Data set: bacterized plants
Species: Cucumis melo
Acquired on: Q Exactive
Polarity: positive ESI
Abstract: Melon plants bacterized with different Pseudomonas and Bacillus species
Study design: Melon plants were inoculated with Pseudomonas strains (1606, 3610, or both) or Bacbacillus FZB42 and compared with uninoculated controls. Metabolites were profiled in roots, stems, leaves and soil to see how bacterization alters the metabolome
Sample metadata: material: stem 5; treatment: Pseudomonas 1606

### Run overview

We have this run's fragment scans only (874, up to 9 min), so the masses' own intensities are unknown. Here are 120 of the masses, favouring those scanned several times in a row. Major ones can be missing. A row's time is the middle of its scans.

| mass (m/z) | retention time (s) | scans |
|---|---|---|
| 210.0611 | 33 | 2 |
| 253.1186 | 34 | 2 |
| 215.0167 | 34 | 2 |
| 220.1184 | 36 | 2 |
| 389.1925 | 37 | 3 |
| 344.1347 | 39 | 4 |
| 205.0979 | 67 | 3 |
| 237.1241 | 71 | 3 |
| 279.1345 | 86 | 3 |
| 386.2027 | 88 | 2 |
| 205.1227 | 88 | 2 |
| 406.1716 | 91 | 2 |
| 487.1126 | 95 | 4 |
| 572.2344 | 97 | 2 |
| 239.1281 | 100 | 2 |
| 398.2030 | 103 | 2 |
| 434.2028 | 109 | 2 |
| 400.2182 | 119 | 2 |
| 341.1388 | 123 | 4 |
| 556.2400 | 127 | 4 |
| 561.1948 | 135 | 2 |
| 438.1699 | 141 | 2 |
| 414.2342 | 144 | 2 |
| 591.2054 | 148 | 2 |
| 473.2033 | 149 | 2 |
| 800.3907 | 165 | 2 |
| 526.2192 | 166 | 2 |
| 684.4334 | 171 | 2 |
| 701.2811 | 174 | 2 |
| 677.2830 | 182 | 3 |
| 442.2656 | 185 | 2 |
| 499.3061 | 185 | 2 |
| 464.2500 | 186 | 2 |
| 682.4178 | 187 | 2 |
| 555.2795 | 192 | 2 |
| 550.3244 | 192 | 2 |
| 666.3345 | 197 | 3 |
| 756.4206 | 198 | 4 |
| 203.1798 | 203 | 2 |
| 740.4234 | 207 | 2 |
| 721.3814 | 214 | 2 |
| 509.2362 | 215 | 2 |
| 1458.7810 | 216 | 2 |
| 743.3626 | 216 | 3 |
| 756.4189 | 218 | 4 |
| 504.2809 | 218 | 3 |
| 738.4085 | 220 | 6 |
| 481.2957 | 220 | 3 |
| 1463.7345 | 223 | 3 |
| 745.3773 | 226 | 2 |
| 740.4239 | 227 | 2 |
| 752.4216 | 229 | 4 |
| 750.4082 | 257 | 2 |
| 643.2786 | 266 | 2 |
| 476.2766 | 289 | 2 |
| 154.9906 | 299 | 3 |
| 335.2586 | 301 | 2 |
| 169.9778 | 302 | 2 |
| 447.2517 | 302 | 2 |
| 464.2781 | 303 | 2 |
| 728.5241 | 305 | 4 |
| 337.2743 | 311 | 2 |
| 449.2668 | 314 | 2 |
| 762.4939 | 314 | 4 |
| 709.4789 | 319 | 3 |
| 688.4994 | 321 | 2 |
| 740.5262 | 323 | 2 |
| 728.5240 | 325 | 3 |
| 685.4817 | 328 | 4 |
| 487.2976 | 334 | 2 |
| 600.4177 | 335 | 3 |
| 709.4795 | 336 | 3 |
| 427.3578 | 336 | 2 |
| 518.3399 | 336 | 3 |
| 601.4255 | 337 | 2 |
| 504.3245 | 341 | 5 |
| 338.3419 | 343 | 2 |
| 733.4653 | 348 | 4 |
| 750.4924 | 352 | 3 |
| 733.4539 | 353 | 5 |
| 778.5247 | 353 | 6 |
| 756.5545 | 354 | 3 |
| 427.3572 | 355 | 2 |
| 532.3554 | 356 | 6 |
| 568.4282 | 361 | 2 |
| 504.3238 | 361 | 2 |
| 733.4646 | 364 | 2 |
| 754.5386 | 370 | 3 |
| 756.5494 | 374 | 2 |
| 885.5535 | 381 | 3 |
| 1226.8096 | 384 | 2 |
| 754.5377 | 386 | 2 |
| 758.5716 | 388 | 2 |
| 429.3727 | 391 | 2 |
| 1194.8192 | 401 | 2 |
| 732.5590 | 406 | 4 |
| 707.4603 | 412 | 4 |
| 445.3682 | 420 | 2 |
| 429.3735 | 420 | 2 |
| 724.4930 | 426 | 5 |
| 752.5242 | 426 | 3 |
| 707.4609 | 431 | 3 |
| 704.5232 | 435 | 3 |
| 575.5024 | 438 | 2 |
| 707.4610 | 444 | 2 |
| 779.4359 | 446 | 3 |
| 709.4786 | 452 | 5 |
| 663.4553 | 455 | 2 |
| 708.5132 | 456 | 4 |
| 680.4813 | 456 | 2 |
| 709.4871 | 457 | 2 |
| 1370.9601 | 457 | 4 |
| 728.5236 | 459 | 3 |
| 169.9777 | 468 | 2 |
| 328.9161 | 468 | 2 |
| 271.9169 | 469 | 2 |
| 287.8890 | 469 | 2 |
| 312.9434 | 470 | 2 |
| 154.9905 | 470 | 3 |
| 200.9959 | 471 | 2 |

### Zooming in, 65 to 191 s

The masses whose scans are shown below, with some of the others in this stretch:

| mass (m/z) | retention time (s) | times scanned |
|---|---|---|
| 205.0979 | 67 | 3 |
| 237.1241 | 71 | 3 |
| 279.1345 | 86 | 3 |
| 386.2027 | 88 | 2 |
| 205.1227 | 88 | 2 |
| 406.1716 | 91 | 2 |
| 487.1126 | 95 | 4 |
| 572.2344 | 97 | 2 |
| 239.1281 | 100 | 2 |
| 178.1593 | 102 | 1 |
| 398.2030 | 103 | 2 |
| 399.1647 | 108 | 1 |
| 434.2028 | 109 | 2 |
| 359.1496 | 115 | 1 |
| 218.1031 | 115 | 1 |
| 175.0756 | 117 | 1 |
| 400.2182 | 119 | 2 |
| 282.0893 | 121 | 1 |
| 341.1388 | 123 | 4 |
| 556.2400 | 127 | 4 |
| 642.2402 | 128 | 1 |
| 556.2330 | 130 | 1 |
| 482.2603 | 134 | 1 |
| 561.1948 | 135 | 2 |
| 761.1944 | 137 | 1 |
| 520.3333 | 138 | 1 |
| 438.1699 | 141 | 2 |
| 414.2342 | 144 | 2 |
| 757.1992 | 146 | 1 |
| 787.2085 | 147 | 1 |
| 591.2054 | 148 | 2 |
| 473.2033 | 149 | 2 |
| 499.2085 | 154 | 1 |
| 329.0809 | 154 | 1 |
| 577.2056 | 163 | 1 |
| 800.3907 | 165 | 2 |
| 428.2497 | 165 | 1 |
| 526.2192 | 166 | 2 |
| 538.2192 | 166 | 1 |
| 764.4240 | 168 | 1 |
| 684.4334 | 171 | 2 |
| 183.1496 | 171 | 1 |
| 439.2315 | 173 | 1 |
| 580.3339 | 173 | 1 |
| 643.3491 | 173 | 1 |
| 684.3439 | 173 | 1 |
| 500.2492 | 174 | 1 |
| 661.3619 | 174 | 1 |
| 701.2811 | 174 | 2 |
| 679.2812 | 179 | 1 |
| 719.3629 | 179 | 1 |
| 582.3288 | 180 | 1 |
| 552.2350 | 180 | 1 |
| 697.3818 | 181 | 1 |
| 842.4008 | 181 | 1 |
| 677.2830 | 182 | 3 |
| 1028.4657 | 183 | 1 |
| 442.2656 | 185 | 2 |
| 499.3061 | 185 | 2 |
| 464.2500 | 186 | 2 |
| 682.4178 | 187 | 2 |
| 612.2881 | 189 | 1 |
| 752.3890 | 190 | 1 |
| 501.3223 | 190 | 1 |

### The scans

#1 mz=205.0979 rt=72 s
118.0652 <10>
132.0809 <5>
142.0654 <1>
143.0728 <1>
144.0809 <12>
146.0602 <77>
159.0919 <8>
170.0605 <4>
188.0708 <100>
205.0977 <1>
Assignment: Tryptophan, C11H12N2O2, [M+H]+, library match (level 2). SMILES NC(Cc1c[nH]c2ccccc12)C(=O)O Ambiguous: O=C(O)CNCc1c[nH]c2ccccc12 fits too. (Organoheterocyclic compounds / Indoles and derivatives).
Peak assignments:
- 205.0977 precursor
- 188.0708 C11H10NO2+
- 170.0605 C11H8NO+
- 159.0919 C10H11N2+
- 146.0602 C9H8NO+
- 144.0809 C10H10N+
- 142.0654 C10H8N+
- 132.0809 C9H10N+
- 118.0652 C8H8N+

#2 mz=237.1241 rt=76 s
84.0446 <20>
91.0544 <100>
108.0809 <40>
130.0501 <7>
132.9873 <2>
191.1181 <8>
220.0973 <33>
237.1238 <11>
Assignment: Ion C12H17N2O3+, likely [M+H]+ of C12H16N2O3; structure open. Estimated probability 0.99. Class: Carboxylic acids and derivatives.
Peak assignments:
- 237.1238 precursor
- 220.0973 C12H14NO3+
- 191.1181 C11H15N2O+
- 130.0501 C5H8NO3+
- 108.0809 C7H10N+
- 91.0544 C7H7+
- 84.0446 C4H6NO+
Ranked candidates for C12H16N2O3 [M+H]+:
- 2-amino-5-(benzylamino)-5-oxopentanoic acid, NC(CCC(=O)NCc1ccccc1)C(=O)O (in silico), p=0.22
- not listed, p=0.78

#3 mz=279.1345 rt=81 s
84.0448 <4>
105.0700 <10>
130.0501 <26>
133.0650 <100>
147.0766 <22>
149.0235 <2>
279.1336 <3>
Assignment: Ion C14H19N2O4+, likely [M+H]+ of C14H18N2O4; structure open. Estimated probability 0.97. Class: Carboxylic acids and derivatives.
Peak assignments:
- 279.1336 precursor
- 147.0766 C5H11N2O3+
- 133.0650 C9H9O+
- 130.0501 C5H8NO3+
- 105.0700 C8H9+
- 84.0448 C4H6NO+
Ranked candidates for C14H18N2O4 [M+H]+:
- NC(=O)CCC(NCC=Cc1ccc(O)cc1)C(=O)O (in silico), p=0.08
- NC(CCC(=O)NC1CCOc2ccccc21)C(=O)O (in silico), p=0.05
- not listed, p=0.87

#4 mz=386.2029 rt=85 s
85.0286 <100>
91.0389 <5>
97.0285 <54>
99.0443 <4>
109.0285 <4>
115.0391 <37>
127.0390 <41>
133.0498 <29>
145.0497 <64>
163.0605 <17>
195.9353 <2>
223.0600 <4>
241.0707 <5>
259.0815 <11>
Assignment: Ion C15H32NO10+, likely [M+NH4]+ of C15H28O10; structure open. Estimated probability 1.00.
Peak assignments:
- 163.0605 C6H11O5+
- 145.0497 C6H9O4+
- 133.0498 C5H9O4+
- 127.0390 C6H7O3+
- 115.0391 C5H7O3+
- 109.0285 C6H5O2+
- 97.0285 C5H5O2+
- 91.0389 C3H7O3+
- 85.0286 C4H5O2+
Ranked candidates for C15H28O10 [M+NH4]+:
- CCCCOC1OC(COC2OCC(O)C(O)C2O)C(O)C(O)C1O (in silico), p=0.07
- CCC(C)OC1OC(COC2OCC(O)C(O)C2O)C(O)C(O)C1O (in silico), p=0.05
- CC(C)COC1OC(COC2OCC(O)C(O)C2O)C(O)C(O)C1O (in silico), p=0.04
- not listed, p=0.84

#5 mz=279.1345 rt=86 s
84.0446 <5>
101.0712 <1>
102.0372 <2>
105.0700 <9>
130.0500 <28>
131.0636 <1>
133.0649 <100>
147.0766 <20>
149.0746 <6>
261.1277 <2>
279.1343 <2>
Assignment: Ion C14H19N2O4+, likely [M+H]+ of C14H18N2O4; structure open. Estimated probability 0.98. Class: Carboxylic acids and derivatives.
Peak assignments:
- 279.1343 precursor
- 147.0766 C5H11N2O3+
- 133.0649 C9H9O+
- 130.0500 C5H8NO3+
- 105.0700 C8H9+
- 84.0446 C4H6NO+
Ranked candidates for C14H18N2O4 [M+H]+:
- NC(=O)CCC(NCC=Cc1ccc(O)cc1)C(=O)O (in silico), p=0.08
- NC(CCC(=O)NC1CCOc2ccccc21)C(=O)O (in silico), p=0.05
- not listed, p=0.87

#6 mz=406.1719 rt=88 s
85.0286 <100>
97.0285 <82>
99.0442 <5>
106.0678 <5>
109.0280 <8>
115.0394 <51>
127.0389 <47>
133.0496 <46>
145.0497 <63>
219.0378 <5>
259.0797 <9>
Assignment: Ion C17H28NO10+, likely [M+NH4]+ of C17H24O10; structure open. Estimated probability 0.98.
Peak assignments:
- 145.0497 C6H9O4+
- 133.0496 C5H9O4+
- 127.0389 C6H7O3+
- 115.0394 C5H7O3+
- 109.0280 C6H5O2+
- 99.0442 C5H7O2+
- 97.0285 C5H5O2+
- 85.0286 C4H5O2+
Ranked candidates for C17H24O10 [M+NH4]+:
- OC1COC(OCC2OC(Oc3ccccc3)C(O)C(O)C2O)C(O)C1O, p=0.43
- OCC1OC(OCC2OC(Oc3ccccc3)C(O)C(O)C2O)C(O)C1O, p=0.22
- OCC1(O)COC(OCC2OC(Oc3ccccc3)C(O)C(O)C2O)C1O, p=0.04
- not listed, p=0.31

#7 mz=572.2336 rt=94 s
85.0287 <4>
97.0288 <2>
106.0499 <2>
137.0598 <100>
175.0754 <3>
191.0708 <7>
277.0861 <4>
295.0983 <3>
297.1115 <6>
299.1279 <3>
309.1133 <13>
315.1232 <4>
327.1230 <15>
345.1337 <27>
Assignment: Ion C26H38NO13+, likely [M+NH4]+ of C26H34O13; structure open. Estimated probability 0.99.
Peak assignments:
- 345.1337 C19H21O6+
- 309.1133 C19H17O4+
- 297.1115 C18H17O4+
- 277.0861 C18H13O3+
- 191.0708 C11H11O3+
- 137.0598 C8H9O2+
Ranked candidates for C26H34O13 [M+NH4]+:
- COc1cc(C2OCC(O)(Cc3ccc(OC4OC(CO)C(O)C(O)C4O)c(OC)c3)C2(O)CO)ccc1O, p=0.06
- COc1cc(CC2(O)COC(c3ccc(OC4OC(CO)C(O)C(O)C4O)c(OC)c3)C2(O)CO)ccc1O, p=0.04
- not listed, p=0.90

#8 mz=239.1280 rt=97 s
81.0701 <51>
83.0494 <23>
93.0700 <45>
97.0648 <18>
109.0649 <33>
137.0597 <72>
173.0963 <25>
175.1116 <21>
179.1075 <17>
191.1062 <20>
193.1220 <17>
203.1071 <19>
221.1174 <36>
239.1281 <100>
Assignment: Composition C13H19O4+; not identified further. Estimated probability 1.00.
Peak assignments:
- 239.1281 precursor
- 221.1174 C13H17O3+
- 203.1071 C13H15O2+
- 193.1220 C12H17O2+
- 191.1062 C12H15O2+
- 179.1075 C11H15O2+
- 175.1116 C12H15O+
- 173.0963 C12H13O+
- 137.0597 C8H9O2+
- 109.0649 C7H9O+
- 97.0648 C6H9O+
- 93.0700 C7H9+
- 83.0494 C5H7O+
- 81.0701 C6H9+

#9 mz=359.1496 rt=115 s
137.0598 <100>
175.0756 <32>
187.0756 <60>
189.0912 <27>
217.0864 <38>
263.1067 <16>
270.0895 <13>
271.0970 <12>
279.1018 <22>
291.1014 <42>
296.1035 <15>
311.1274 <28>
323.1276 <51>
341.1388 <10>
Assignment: pinoresinol, C20H22O6, [M+H]+, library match (level 2). SMILES COc1cc(C2OCC3C(c4ccc(O)c(OC)c4)OCC23)ccc1O. Belongs to Lignans, neolignans and related compounds > Furanoid lignans.
Peak assignments:
- 341.1388 C20H21O5+
- 323.1276 C20H19O4+
- 311.1274 C19H19O4+
- 296.1035 C18H16O4+•
- 291.1014 C19H15O3+
- 279.1018 C18H15O3+
- 271.0970 C16H15O4+
- 270.0895 C16H14O4+•
- 263.1067 C18H15O2+
- 217.0864 C13H13O3+
- 189.0912 C12H13O2+
- 187.0756 C12H11O2+
- 175.0756 C11H11O2+
- 137.0598 C8H9O2+

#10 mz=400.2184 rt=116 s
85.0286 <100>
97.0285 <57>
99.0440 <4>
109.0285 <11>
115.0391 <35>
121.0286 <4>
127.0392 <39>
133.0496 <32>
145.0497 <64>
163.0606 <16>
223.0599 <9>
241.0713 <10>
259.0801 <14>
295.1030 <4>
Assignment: Ion C16H34NO10+, likely [M+NH4]+ of C16H30O10; structure open. Estimated probability 1.00. Class: Fatty Acyls.
Peak assignments:
- 163.0606 C6H11O5+
- 145.0497 C6H9O4+
- 133.0496 C5H9O4+
- 127.0392 C6H7O3+
- 121.0286 C7H5O2+
- 115.0391 C5H7O3+
- 109.0285 C6H5O2+
- 99.0440 C5H7O2+
- 97.0285 C5H5O2+
- 85.0286 C4H5O2+
Ranked candidates for C16H30O10 [M+NH4]+:
- CC(C)CCOC1OC(COC2OCC(O)C(O)C2O)C(O)C(O)C1O, p=0.13
- CCCCCOC1OC(COC2OCC(O)C(O)C2O)C(O)C(O)C1O (in silico), p=0.07
- not listed, p=0.80

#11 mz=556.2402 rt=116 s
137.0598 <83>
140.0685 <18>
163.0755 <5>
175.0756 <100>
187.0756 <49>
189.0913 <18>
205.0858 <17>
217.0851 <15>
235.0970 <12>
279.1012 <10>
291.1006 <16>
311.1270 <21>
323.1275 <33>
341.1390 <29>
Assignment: [M+NH4]+ of C26H34O12; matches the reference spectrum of COc1cc(C(O)C2COC(c3ccc(OC4OC(CO)C(O)C(O)C4O)c(OC)c3)C2CO)ccc1O. The isomer olivil 4-O-glucopyranoside (COc1cc(CC2(O)COC(c3ccc(OC4OC(CO)C(O)C(O)C4O)c(OC)c3)C2CO)ccc1O) fits about as well. Belongs to Lignan glycosides.
Peak assignments:
- 291.1006 C19H15O3+
- 279.1012 C18H15O3+
- 205.0858 C12H13O3+
- 189.0913 C12H13O2+
- 187.0756 C12H11O2+
- 175.0756 C11H11O2+
- 163.0755 C10H11O2+
- 137.0598 C8H9O2+

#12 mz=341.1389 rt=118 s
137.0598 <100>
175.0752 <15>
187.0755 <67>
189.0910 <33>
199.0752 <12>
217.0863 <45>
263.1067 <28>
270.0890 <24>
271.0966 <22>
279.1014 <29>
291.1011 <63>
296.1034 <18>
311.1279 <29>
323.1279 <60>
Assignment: Composition C20H21O5+; not identified further. Estimated probability 1.00.
Peak assignments:
- 323.1279 C20H19O4+
- 311.1279 C19H19O4+
- 296.1034 C18H16O4+•
- 291.1011 C19H15O3+
- 279.1014 C18H15O3+
- 271.0966 C16H15O4+
- 270.0890 C16H14O4+•
- 263.1067 C18H15O2+
- 217.0863 C13H13O3+
- 199.0752 C13H11O2+
- 189.0910 C12H13O2+
- 187.0755 C12H11O2+
- 175.0752 C11H11O2+
- 137.0598 C8H9O2+

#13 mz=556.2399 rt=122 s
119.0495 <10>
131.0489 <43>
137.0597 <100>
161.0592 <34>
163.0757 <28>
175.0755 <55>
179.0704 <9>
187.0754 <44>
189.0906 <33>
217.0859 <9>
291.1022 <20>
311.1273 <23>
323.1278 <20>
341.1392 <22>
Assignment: Level 3: C26H34O12 | [M+NH4]+ | COc1cc(C(O)C2COC(c3ccc(OC4OC(CO)C(O)C(O)C4O)c(OC)c3)C2CO)ccc1O or isomer The spectrum does not separate it from olivil 4-O-glucopyranoside (COc1cc(CC2(O)COC(c3ccc(OC4OC(CO)C(O)C(O)C4O)c(OC)c3)C2CO)ccc1O). Class: Lignans, neolignans and related compounds > Lignan glycosides.
Peak assignments:
- 291.1022 C19H15O3+
- 217.0859 C13H13O3+
- 189.0906 C12H13O2+
- 187.0754 C12H11O2+
- 175.0755 C11H11O2+
- 163.0757 C10H11O2+
- 137.0597 C8H9O2+

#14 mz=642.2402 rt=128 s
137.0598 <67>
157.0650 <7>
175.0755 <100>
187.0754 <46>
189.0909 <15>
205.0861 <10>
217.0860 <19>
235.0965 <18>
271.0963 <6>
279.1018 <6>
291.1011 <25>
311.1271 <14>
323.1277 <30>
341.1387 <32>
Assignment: Ion C29H40NO15+, likely [M+NH4]+ of C29H36O15; structure open. Estimated probability 0.99. Class: Lignan glycosides.
Peak assignments:
- 341.1387 C20H21O5+
- 323.1277 C20H19O4+
- 311.1271 C19H19O4+
- 291.1011 C19H15O3+
- 279.1018 C18H15O3+
- 271.0963 C16H15O4+
- 235.0965 C13H15O4+
- 217.0860 C13H13O3+
- 205.0861 C12H13O3+
- 189.0909 C12H13O2+
- 187.0754 C12H11O2+
- 175.0755 C11H11O2+
- 157.0650 C11H9O+
- 137.0598 C8H9O2+

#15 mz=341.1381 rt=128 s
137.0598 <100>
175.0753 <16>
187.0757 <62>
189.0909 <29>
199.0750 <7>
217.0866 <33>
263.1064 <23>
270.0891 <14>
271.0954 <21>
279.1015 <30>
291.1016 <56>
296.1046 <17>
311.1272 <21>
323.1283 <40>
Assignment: Composition C20H21O5+; not identified further. Estimated probability 1.00.
Peak assignments:
- 323.1283 C20H19O4+
- 311.1272 C19H19O4+
- 296.1046 C18H16O4+•
- 291.1016 C19H15O3+
- 279.1015 C18H15O3+
- 270.0891 C16H14O4+•
- 263.1064 C18H15O2+
- 217.0866 C13H13O3+
- 199.0750 C13H11O2+
- 189.0909 C12H13O2+
- 187.0757 C12H11O2+
- 175.0753 C11H11O2+
- 137.0598 C8H9O2+

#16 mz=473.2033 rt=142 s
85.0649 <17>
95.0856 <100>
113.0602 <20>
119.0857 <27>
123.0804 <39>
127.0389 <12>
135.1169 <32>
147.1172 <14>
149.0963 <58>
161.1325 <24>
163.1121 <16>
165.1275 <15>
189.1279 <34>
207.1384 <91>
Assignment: Ion C22H33O11+, likely [M+H]+ of C22H32O11; structure open. Estimated probability 0.90.
Peak assignments:
- 207.1384 C13H19O2+
- 189.1279 C13H17O+
- 165.1275 C11H17O+
- 163.1121 C11H15O+
- 161.1325 C12H17+
- 149.0963 C10H13O+
- 147.1172 C11H15+
- 135.1169 C10H15+
- 127.0389 C6H7O3+
- 123.0804 C8H11O+
- 119.0857 C9H11+
- 113.0602 C6H9O2+
- 95.0856 C7H11+
- 85.0649 C5H9O+

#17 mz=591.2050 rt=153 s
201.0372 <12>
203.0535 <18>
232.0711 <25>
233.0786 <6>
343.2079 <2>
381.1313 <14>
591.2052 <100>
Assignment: Ion C27H36NaO13+, likely [M+Na]+ of C27H36O13; structure open. Estimated probability 0.95.
Peak assignments:
- 591.2052 precursor
- 381.1313 C20H22NaO6+
- 233.0786 C11H14NaO4+
- 232.0711 C11H13NaO4+•
- 203.0535 C6H12NaO6+
- 201.0372 C6H10NaO6+
Ranked candidates for C27H36O13 [M+Na]+:
- Guaiacylglycerol beta-sinapyl ether 7-O-glucoside, COc1cc(C(OC2OC(CO)C(O)C(O)C2O)C(CO)Oc2c(OC)cc(C=CCO)cc2OC)ccc1O, p=0.46
- COc1cc(C=CCO)ccc1OC(CO)C(OC1OC(CO)C(O)C(O)C1O)c1cc(OC)c(O)c(OC)c1, p=0.13
- Citrusin B, COc1cc(C(O)C(CO)Oc2c(OC)cc(C=CCO)cc2OC)ccc1OC1OC(CO)C(O)C(O)C1O, p=0.06
- not listed, p=0.35

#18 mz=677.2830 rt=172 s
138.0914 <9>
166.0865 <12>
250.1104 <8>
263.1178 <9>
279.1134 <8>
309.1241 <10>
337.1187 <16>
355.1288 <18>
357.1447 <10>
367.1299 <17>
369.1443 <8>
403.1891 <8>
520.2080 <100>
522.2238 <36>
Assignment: Ion C35H41N4O10+, likely [M+H]+ of C35H40N4O10; structure open. Estimated probability 0.91. Class: Tetrapyrroles and derivatives.
Peak assignments:
- 522.2238 C28H32N3O7+
- 520.2080 C28H30N3O7+
- 369.1443 C20H21N2O5+
- 367.1299 C20H19N2O5+
- 357.1447 C19H21N2O5+
- 355.1288 C19H19N2O5+
- 337.1187 C19H17N2O4+
- 309.1241 C18H17N2O3+
- 279.1134 C17H15N2O2+
- 263.1178 C17H15N2O+
- 166.0865 C9H12NO2+
- 138.0914 C8H12NO+

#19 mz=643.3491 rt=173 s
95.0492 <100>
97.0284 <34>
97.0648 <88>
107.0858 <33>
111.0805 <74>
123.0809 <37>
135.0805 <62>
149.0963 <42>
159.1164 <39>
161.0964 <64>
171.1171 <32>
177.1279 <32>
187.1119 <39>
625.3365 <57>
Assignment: Composition C36H51O10+; not identified further. Estimated probability 0.94. Class: Steroids and steroid derivatives.
Peak assignments:
- 625.3365 C36H49O9+
- 187.1119 C13H15O+
- 177.1279 C12H17O+
- 171.1171 C13H15+
- 161.0964 C11H13O+
- 159.1164 C12H15+
- 149.0963 C10H13O+
- 135.0805 C9H11O+
- 123.0809 C8H11O+
- 111.0805 C7H11O+
- 107.0858 C8H11+
- 97.0648 C6H9O+
- 97.0284 C5H5O2+
- 95.0492 C6H7O+

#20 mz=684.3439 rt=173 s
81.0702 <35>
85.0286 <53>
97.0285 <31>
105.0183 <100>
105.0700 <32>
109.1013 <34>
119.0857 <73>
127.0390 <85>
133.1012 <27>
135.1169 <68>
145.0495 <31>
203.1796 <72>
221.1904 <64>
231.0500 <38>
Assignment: Ion C30H54NO16+, likely [M+NH4]+ of C30H50O16; structure open. Estimated probability 0.99.
Peak assignments:
- 231.0500 C9H11O7+
- 221.1904 C15H25O+
- 203.1796 C15H23+
- 145.0495 C6H9O4+
- 135.1169 C10H15+
- 133.1012 C10H13+
- 127.0390 C6H7O3+
- 119.0857 C9H11+
- 109.1013 C8H13+
- 105.0700 C8H9+
- 105.0183 C3H5O4+
- 97.0285 C5H5O2+
- 85.0286 C4H5O2+
- 81.0702 C6H9+

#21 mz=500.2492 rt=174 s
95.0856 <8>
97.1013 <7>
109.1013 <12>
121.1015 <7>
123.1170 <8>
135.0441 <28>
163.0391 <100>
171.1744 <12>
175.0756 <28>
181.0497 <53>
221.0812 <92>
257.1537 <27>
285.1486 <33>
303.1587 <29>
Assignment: Ion C24H38NO10+, likely [M+NH4]+ of C24H34O10; structure open. Estimated probability 0.98.
Peak assignments:
- 303.1587 C18H23O4+
- 257.1537 C17H21O2+
- 221.0812 C12H13O4+
- 181.0497 C9H9O4+
- 175.0756 C11H11O2+
- 171.1744 C11H23O+
- 163.0391 C9H7O3+
- 135.0441 C8H7O2+
- 123.1170 C9H15+
- 121.1015 C9H13+
- 109.1013 C8H13+
- 97.1013 C7H13+
- 95.0856 C7H11+

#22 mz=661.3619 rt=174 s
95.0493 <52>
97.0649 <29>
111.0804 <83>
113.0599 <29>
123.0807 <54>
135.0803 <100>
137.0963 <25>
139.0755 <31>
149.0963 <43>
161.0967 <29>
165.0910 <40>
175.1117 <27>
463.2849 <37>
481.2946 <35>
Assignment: Composition C36H53O11+; not identified further. Estimated probability 0.99. Class: Steroids and steroid derivatives.
Peak assignments:
- 481.2946 C30H41O5+
- 463.2849 C30H39O4+
- 175.1117 C12H15O+
- 165.0910 C10H13O2+
- 161.0967 C11H13O+
- 149.0963 C10H13O+
- 139.0755 C8H11O2+
- 137.0963 C9H13O+
- 135.0803 C9H11O+
- 123.0807 C8H11O+
- 113.0599 C6H9O2+
- 111.0804 C7H11O+
- 97.0649 C6H9O+
- 95.0493 C6H7O+

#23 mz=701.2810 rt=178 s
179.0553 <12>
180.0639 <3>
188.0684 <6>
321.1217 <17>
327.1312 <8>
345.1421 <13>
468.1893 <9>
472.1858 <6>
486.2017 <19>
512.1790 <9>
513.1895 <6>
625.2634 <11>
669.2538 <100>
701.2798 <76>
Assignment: Ion C35H42N4NaO10+, likely [M+Na]+ of C35H42N4O10; structure open. Estimated probability 0.96. Class: Tetrapyrroles and derivatives.
Peak assignments:
- 701.2798 precursor
- 669.2538 C34H38N4NaO9+
- 625.2634 C33H38N4NaO7+
- 512.1790 C27H27N3NaO6+
- 468.1893 C26H27N3NaO4+
- 321.1217 C17H18N2NaO3+
- 188.0684 C9H11NNaO2+
- 179.0553 C6H11O6+
Ranked candidates for C35H42N4O10 [M+Na]+:
- Hv-NCC-1, COC(=O)C1C(=O)c2c([nH]c(Cc3[nH]c(C=O)c(C)c3CCO)c2C)C1c1[nH]c(CC2NC(=O)C(C(O)CO)=C2C)c(C)c1CCC(=O)O, p=0.40
- not listed, p=0.60

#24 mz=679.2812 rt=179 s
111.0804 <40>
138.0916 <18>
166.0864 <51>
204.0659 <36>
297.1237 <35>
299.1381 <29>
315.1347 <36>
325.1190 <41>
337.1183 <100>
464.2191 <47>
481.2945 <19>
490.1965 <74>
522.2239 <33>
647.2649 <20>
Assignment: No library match. No formula scored well. By mass alone: 138.0916 C8H12NO+, 111.0804 C7H11O+.

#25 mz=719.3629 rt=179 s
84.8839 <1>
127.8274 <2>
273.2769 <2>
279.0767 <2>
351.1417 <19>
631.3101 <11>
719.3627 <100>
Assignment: Composition C36H56NaO13+; not identified further. Estimated probability 0.93.
Peak assignments:
- 719.3627 precursor
- 351.1417 C16H24NaO7+
Ranked candidates for C36H56O13 [M+Na]+:
- CC1(C)C(=O)C(OC2OC(CO)C(O)C(O)C2O)CC2C1=CCC1C2(C)C(=O)CC2(C)C(C(C)(O)C(=O)CC(O)C(C)(C)O)C(O)CC12C, p=0.16
- not listed, p=0.84

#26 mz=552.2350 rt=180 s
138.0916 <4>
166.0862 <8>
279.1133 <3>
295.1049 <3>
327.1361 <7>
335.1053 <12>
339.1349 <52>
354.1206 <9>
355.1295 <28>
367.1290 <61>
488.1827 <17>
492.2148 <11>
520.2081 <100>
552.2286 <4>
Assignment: Ion C29H34N3O8+, likely [M+H]+ of C29H33N3O8; structure open. Estimated probability 0.76. Class: Tetrapyrroles and derivatives.
Peak assignments:
- 552.2286 precursor
- 520.2081 C28H30N3O7+
- 488.1827 C27H26N3O6+
- 367.1290 C20H19N2O5+
- 355.1295 C19H19N2O5+
- 339.1349 C19H19N2O4+
- 166.0862 C9H12NO2+
- 138.0916 C8H12NO+

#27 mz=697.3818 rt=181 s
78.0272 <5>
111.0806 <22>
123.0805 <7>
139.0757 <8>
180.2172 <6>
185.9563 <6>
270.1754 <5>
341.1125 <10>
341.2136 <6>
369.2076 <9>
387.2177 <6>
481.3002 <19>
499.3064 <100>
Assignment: Ion C36H57O13+, likely [M+H]+ of C36H56O13; structure open. Estimated probability 0.95. Class: Steroids and steroid derivatives.
Peak assignments:
- 499.3064 C30H43O6+
- 481.3002 C23H45O10+
- 387.2177 C23H31O5+
- 369.2076 C23H29O4+
- 139.0757 C8H11O2+
- 123.0805 C8H11O+
- 111.0806 C7H11O+

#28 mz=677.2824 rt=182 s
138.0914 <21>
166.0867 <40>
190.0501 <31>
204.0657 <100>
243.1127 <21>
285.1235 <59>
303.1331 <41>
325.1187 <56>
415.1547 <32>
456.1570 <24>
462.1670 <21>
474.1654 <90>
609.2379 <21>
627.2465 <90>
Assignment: Ion C35H41N4O10+, likely [M+H]+ of C35H40N4O10; structure open. Estimated probability 0.99. Class: Tetrapyrroles and derivatives.
Peak assignments:
- 627.2465 C34H35N4O8+
- 609.2379 C34H33N4O7+
- 474.1654 C26H24N3O6+
- 462.1670 C25H24N3O6+
- 456.1570 C26H22N3O5+
- 415.1547 C26H23O5+
- 325.1187 C18H17N2O4+
- 303.1331 C16H19N2O4+
- 285.1235 C16H17N2O3+
- 243.1127 C14H15N2O2+
- 204.0657 C11H10NO3+
- 190.0501 C10H8NO3+
- 166.0867 C9H12NO2+
- 138.0914 C8H12NO+

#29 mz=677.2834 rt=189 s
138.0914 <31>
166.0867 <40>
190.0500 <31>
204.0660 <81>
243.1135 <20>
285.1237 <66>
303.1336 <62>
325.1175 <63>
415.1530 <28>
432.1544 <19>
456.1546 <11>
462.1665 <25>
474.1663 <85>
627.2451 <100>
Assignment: Ion C35H41N4O10+, likely [M+H]+ of C35H40N4O10; structure open. Estimated probability 0.99. Class: Tetrapyrroles and derivatives.
Peak assignments:
- 627.2451 C34H35N4O8+
- 474.1663 C26H24N3O6+
- 462.1665 C25H24N3O6+
- 456.1546 C26H22N3O5+
- 432.1544 C24H22N3O5+
- 325.1175 C18H17N2O4+
- 303.1336 C16H19N2O4+
- 285.1237 C16H17N2O3+
- 243.1135 C14H15N2O2+
- 204.0660 C11H10NO3+
- 190.0500 C10H8NO3+
- 166.0867 C9H12NO2+
- 138.0914 C8H12NO+

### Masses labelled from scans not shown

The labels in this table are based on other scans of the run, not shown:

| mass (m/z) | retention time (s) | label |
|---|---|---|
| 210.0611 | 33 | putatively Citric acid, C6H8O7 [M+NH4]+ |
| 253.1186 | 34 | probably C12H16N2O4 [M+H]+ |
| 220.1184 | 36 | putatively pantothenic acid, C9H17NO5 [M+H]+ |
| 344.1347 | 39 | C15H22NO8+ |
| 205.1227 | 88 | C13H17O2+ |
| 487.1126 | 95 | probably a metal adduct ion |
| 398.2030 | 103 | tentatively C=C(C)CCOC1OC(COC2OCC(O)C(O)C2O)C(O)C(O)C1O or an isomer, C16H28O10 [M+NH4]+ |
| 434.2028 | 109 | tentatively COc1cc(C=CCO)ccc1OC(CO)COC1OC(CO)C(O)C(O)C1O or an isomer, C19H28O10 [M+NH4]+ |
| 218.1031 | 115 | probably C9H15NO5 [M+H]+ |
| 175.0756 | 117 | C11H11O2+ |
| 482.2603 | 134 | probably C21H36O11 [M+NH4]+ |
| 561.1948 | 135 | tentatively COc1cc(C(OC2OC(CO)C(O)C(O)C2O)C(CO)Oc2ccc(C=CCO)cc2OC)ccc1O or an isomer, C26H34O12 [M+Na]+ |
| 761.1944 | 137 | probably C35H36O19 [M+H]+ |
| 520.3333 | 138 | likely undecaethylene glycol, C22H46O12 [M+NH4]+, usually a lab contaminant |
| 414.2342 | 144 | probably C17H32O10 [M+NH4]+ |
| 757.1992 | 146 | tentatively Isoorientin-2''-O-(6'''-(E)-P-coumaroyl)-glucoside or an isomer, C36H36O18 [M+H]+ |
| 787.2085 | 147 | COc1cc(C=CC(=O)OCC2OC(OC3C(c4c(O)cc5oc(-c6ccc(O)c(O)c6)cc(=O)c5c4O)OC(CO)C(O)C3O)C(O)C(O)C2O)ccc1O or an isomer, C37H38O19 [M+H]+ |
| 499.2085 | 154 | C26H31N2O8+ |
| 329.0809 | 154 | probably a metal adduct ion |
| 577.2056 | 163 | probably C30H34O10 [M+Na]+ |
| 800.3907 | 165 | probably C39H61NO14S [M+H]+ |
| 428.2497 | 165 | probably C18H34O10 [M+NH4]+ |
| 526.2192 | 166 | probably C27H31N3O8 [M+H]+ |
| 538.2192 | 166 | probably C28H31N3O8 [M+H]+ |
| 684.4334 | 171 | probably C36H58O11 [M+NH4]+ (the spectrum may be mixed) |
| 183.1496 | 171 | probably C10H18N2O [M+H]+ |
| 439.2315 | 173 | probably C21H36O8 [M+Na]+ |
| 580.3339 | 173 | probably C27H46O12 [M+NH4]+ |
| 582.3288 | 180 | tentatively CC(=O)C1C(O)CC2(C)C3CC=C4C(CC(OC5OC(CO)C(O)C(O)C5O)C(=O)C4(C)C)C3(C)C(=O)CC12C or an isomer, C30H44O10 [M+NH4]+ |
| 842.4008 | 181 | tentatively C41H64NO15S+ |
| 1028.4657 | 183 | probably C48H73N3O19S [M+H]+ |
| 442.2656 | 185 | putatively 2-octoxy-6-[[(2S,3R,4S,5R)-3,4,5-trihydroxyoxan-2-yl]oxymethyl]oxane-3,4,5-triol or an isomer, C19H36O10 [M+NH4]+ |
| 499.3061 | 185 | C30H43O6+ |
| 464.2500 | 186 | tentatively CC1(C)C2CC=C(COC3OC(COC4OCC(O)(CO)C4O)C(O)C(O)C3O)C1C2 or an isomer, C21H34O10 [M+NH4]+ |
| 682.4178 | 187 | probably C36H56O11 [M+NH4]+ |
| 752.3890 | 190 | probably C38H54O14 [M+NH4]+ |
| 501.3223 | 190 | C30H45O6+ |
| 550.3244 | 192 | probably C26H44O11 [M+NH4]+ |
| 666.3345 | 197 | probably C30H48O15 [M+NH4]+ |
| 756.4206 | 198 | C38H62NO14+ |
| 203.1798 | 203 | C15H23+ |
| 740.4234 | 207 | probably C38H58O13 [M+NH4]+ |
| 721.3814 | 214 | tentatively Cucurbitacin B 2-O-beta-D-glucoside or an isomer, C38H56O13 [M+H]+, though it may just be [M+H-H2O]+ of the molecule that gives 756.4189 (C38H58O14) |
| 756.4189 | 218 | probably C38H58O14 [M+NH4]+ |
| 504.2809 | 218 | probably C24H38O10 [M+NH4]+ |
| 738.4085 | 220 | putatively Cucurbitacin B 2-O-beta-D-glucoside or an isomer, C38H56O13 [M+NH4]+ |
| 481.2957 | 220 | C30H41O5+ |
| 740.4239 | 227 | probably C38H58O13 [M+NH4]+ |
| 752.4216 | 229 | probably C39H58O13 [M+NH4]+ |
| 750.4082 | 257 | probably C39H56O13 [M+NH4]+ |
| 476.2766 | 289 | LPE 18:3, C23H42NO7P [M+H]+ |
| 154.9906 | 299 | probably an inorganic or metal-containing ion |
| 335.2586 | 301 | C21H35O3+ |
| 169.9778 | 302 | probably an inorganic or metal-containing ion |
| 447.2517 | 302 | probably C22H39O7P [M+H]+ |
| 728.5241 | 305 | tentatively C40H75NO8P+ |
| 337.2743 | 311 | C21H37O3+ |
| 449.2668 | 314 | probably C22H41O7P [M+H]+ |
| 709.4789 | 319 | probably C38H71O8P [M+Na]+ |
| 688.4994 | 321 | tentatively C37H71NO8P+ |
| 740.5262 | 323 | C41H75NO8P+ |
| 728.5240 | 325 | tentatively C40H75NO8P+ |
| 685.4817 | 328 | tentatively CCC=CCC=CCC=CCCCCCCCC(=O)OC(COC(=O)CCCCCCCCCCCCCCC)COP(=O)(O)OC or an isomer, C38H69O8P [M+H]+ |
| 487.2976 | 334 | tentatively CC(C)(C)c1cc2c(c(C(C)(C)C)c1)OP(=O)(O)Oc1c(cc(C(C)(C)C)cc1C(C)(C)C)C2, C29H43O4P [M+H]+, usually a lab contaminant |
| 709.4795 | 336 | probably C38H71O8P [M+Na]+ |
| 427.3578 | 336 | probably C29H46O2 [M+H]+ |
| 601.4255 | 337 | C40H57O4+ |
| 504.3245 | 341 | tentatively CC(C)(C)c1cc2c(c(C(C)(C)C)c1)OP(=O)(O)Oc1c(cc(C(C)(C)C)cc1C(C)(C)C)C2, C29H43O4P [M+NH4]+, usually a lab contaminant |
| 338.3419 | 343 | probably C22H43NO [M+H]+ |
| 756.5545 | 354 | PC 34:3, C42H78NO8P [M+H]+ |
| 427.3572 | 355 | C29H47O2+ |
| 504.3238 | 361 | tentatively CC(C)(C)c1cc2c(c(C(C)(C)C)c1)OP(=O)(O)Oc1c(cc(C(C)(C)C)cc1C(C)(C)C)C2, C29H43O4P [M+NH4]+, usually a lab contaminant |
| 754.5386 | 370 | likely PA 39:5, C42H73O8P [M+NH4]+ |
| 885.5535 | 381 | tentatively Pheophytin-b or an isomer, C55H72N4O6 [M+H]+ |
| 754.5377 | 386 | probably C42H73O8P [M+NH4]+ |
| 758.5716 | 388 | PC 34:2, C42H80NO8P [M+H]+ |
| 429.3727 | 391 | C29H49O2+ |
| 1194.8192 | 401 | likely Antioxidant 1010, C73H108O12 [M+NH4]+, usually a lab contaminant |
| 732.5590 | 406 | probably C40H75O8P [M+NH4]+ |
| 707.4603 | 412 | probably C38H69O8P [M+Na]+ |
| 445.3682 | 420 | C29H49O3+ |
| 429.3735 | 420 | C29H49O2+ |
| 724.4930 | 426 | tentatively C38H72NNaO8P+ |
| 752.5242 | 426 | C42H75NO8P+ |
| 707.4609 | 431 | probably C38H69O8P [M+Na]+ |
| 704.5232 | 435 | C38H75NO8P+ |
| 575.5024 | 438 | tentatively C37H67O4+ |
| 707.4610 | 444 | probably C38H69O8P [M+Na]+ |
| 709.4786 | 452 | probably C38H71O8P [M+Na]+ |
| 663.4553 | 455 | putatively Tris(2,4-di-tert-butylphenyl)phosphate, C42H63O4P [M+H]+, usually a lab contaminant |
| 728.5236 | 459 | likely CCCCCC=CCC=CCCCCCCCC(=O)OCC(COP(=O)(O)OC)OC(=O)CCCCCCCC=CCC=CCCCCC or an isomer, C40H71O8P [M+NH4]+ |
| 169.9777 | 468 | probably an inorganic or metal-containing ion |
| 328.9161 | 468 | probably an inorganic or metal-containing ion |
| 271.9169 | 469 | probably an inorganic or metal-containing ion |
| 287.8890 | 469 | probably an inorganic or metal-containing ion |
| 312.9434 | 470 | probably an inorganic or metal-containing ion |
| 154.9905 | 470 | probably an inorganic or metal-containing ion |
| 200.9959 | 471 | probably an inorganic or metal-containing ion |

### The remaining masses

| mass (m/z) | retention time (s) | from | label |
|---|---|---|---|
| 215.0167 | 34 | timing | probably [M+Na]+ of the molecule that gives 210.0611 (putatively Citric acid) |
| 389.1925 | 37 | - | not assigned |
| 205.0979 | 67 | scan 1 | putatively Tryptophan or an isomer, C11H12N2O2 [M+H]+ |
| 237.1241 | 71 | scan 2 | probably C12H16N2O3 [M+H]+ |
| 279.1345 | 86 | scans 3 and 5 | probably C14H18N2O4 [M+H]+ |
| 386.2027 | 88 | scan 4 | probably C15H28O10 [M+NH4]+ |
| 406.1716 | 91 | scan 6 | probably C17H24O10 [M+NH4]+ |
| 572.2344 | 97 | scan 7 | probably C26H34O13 [M+NH4]+ |
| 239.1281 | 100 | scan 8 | C13H19O4+ |
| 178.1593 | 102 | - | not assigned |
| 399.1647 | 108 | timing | probably [M+H-H2O]+ of the molecule that gives 434.2028 (tentatively COc1cc(C=CCO)ccc1OC(CO)COC1OC(CO)C(O)C(O)C1O or an isomer) |
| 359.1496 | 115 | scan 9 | putatively pinoresinol, C20H22O6 [M+H]+ |
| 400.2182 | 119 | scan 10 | probably C16H30O10 [M+NH4]+ |
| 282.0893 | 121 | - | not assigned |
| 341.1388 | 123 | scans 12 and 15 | C20H21O5+ |
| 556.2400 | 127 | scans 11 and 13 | putatively COc1cc(C(O)C2COC(c3ccc(OC4OC(CO)C(O)C(O)C4O)c(OC)c3)C2CO)ccc1O or an isomer, C26H34O12 [M+NH4]+ |
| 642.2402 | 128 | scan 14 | probably C29H36O15 [M+NH4]+ |
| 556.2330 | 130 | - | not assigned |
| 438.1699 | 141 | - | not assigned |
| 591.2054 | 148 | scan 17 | probably C27H36O13 [M+Na]+ |
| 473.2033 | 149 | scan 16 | probably C22H32O11 [M+H]+ |
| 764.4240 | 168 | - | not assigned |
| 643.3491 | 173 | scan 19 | C36H51O10+ |
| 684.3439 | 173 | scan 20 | probably C30H50O16 [M+NH4]+ |
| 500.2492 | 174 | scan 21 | probably C24H34O10 [M+NH4]+ |
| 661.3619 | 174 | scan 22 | C36H53O11+ |
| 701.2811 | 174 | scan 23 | probably C35H42N4O10 [M+Na]+ |
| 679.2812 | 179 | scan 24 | not assigned |
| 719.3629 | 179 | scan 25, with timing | probably [M+Na]+ of the molecule that gives 697.3818 (C36H56O13) |
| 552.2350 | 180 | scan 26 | probably C29H33N3O8 [M+H]+ |
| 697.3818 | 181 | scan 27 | probably C36H56O13 [M+H]+ |
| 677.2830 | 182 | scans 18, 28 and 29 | probably C35H40N4O10 [M+H]+ |
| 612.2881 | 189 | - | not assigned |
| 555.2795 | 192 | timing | probably [M+Na]+ of the molecule that gives 550.3244 (C26H44O11) |
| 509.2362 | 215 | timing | probably [M+Na]+ of the molecule that gives 504.2809 (C24H38O10) |
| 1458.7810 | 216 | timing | probably [2M+NH4]+ of the molecule that gives 738.4085 (putatively Cucurbitacin B 2-O-beta-D-glucoside or an isomer) |
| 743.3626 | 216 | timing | probably [M+Na]+ of the molecule that gives 738.4085 (putatively Cucurbitacin B 2-O-beta-D-glucoside or an isomer) |
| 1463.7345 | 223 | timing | probably [2M+Na]+ of the molecule that gives 738.4085 (putatively Cucurbitacin B 2-O-beta-D-glucoside or an isomer) |
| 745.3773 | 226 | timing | probably [M+Na]+ of the molecule that gives 740.4239 (C38H58O13) |
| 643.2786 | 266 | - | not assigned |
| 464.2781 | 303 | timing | probably [M+NH4]+ of the molecule that gives 447.2517 (C22H39O7P) |
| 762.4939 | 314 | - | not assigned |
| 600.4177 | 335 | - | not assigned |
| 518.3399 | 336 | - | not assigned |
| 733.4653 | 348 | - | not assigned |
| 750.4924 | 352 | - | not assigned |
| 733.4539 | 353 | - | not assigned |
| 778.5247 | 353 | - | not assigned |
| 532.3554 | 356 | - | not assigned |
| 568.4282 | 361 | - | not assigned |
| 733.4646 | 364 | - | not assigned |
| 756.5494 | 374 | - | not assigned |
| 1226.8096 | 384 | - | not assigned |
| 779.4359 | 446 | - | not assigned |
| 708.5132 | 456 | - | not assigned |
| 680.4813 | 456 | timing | probably [M+NH4]+ of the molecule that gives 663.4553 (putatively Tris(2,4-di-tert-butylphenyl)phosphate), usually a lab contaminant |
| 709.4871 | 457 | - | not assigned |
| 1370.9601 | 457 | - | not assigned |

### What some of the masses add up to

- At 33 s, 2 masses probably come from one molecule, putatively Citric acid (C6H8O7): 210.0611 [M+NH4]+ and 215.0167 [M+Na]+.
- At 109 s, 2 masses probably come from one molecule, tentatively COc1cc(C=CCO)ccc1OC(CO)COC1OC(CO)C(O)C(O)C1O or an isomer (C19H28O10): 434.2028 [M+NH4]+ and 399.1647 [M+H-H2O]+.
- At 181 s, 2 masses probably come from one molecule, C36H56O13: 697.3818 [M+H]+ and 719.3629 [M+Na]+.
- At 192 s, 2 masses probably come from one molecule, C26H44O11: 550.3244 [M+NH4]+ and 555.2795 [M+Na]+.
- At 218 s, 2 masses probably come from one molecule, C24H38O10: 504.2809 [M+NH4]+ and 509.2362 [M+Na]+.
- At 220 s, 4 masses probably come from one molecule, putatively Cucurbitacin B 2-O-beta-D-glucoside or an isomer (C38H56O13): 738.4085 [M+NH4]+, 743.3626 [M+Na]+, 1463.7345 [2M+Na]+ and 1458.7810 [2M+NH4]+.
- At 227 s, 2 masses probably come from one molecule, C38H58O13: 740.4239 [M+NH4]+ and 745.3773 [M+Na]+.
- At 302 s, 2 masses probably come from one molecule, C22H39O7P: 447.2517 [M+H]+ and 464.2781 [M+NH4]+.
- At 455 s, 2 masses probably come from one molecule, putatively Tris(2,4-di-tert-butylphenyl)phosphate (C42H63O4P), usually a lab contaminant: 663.4553 [M+H]+ and 680.4813 [M+NH4]+.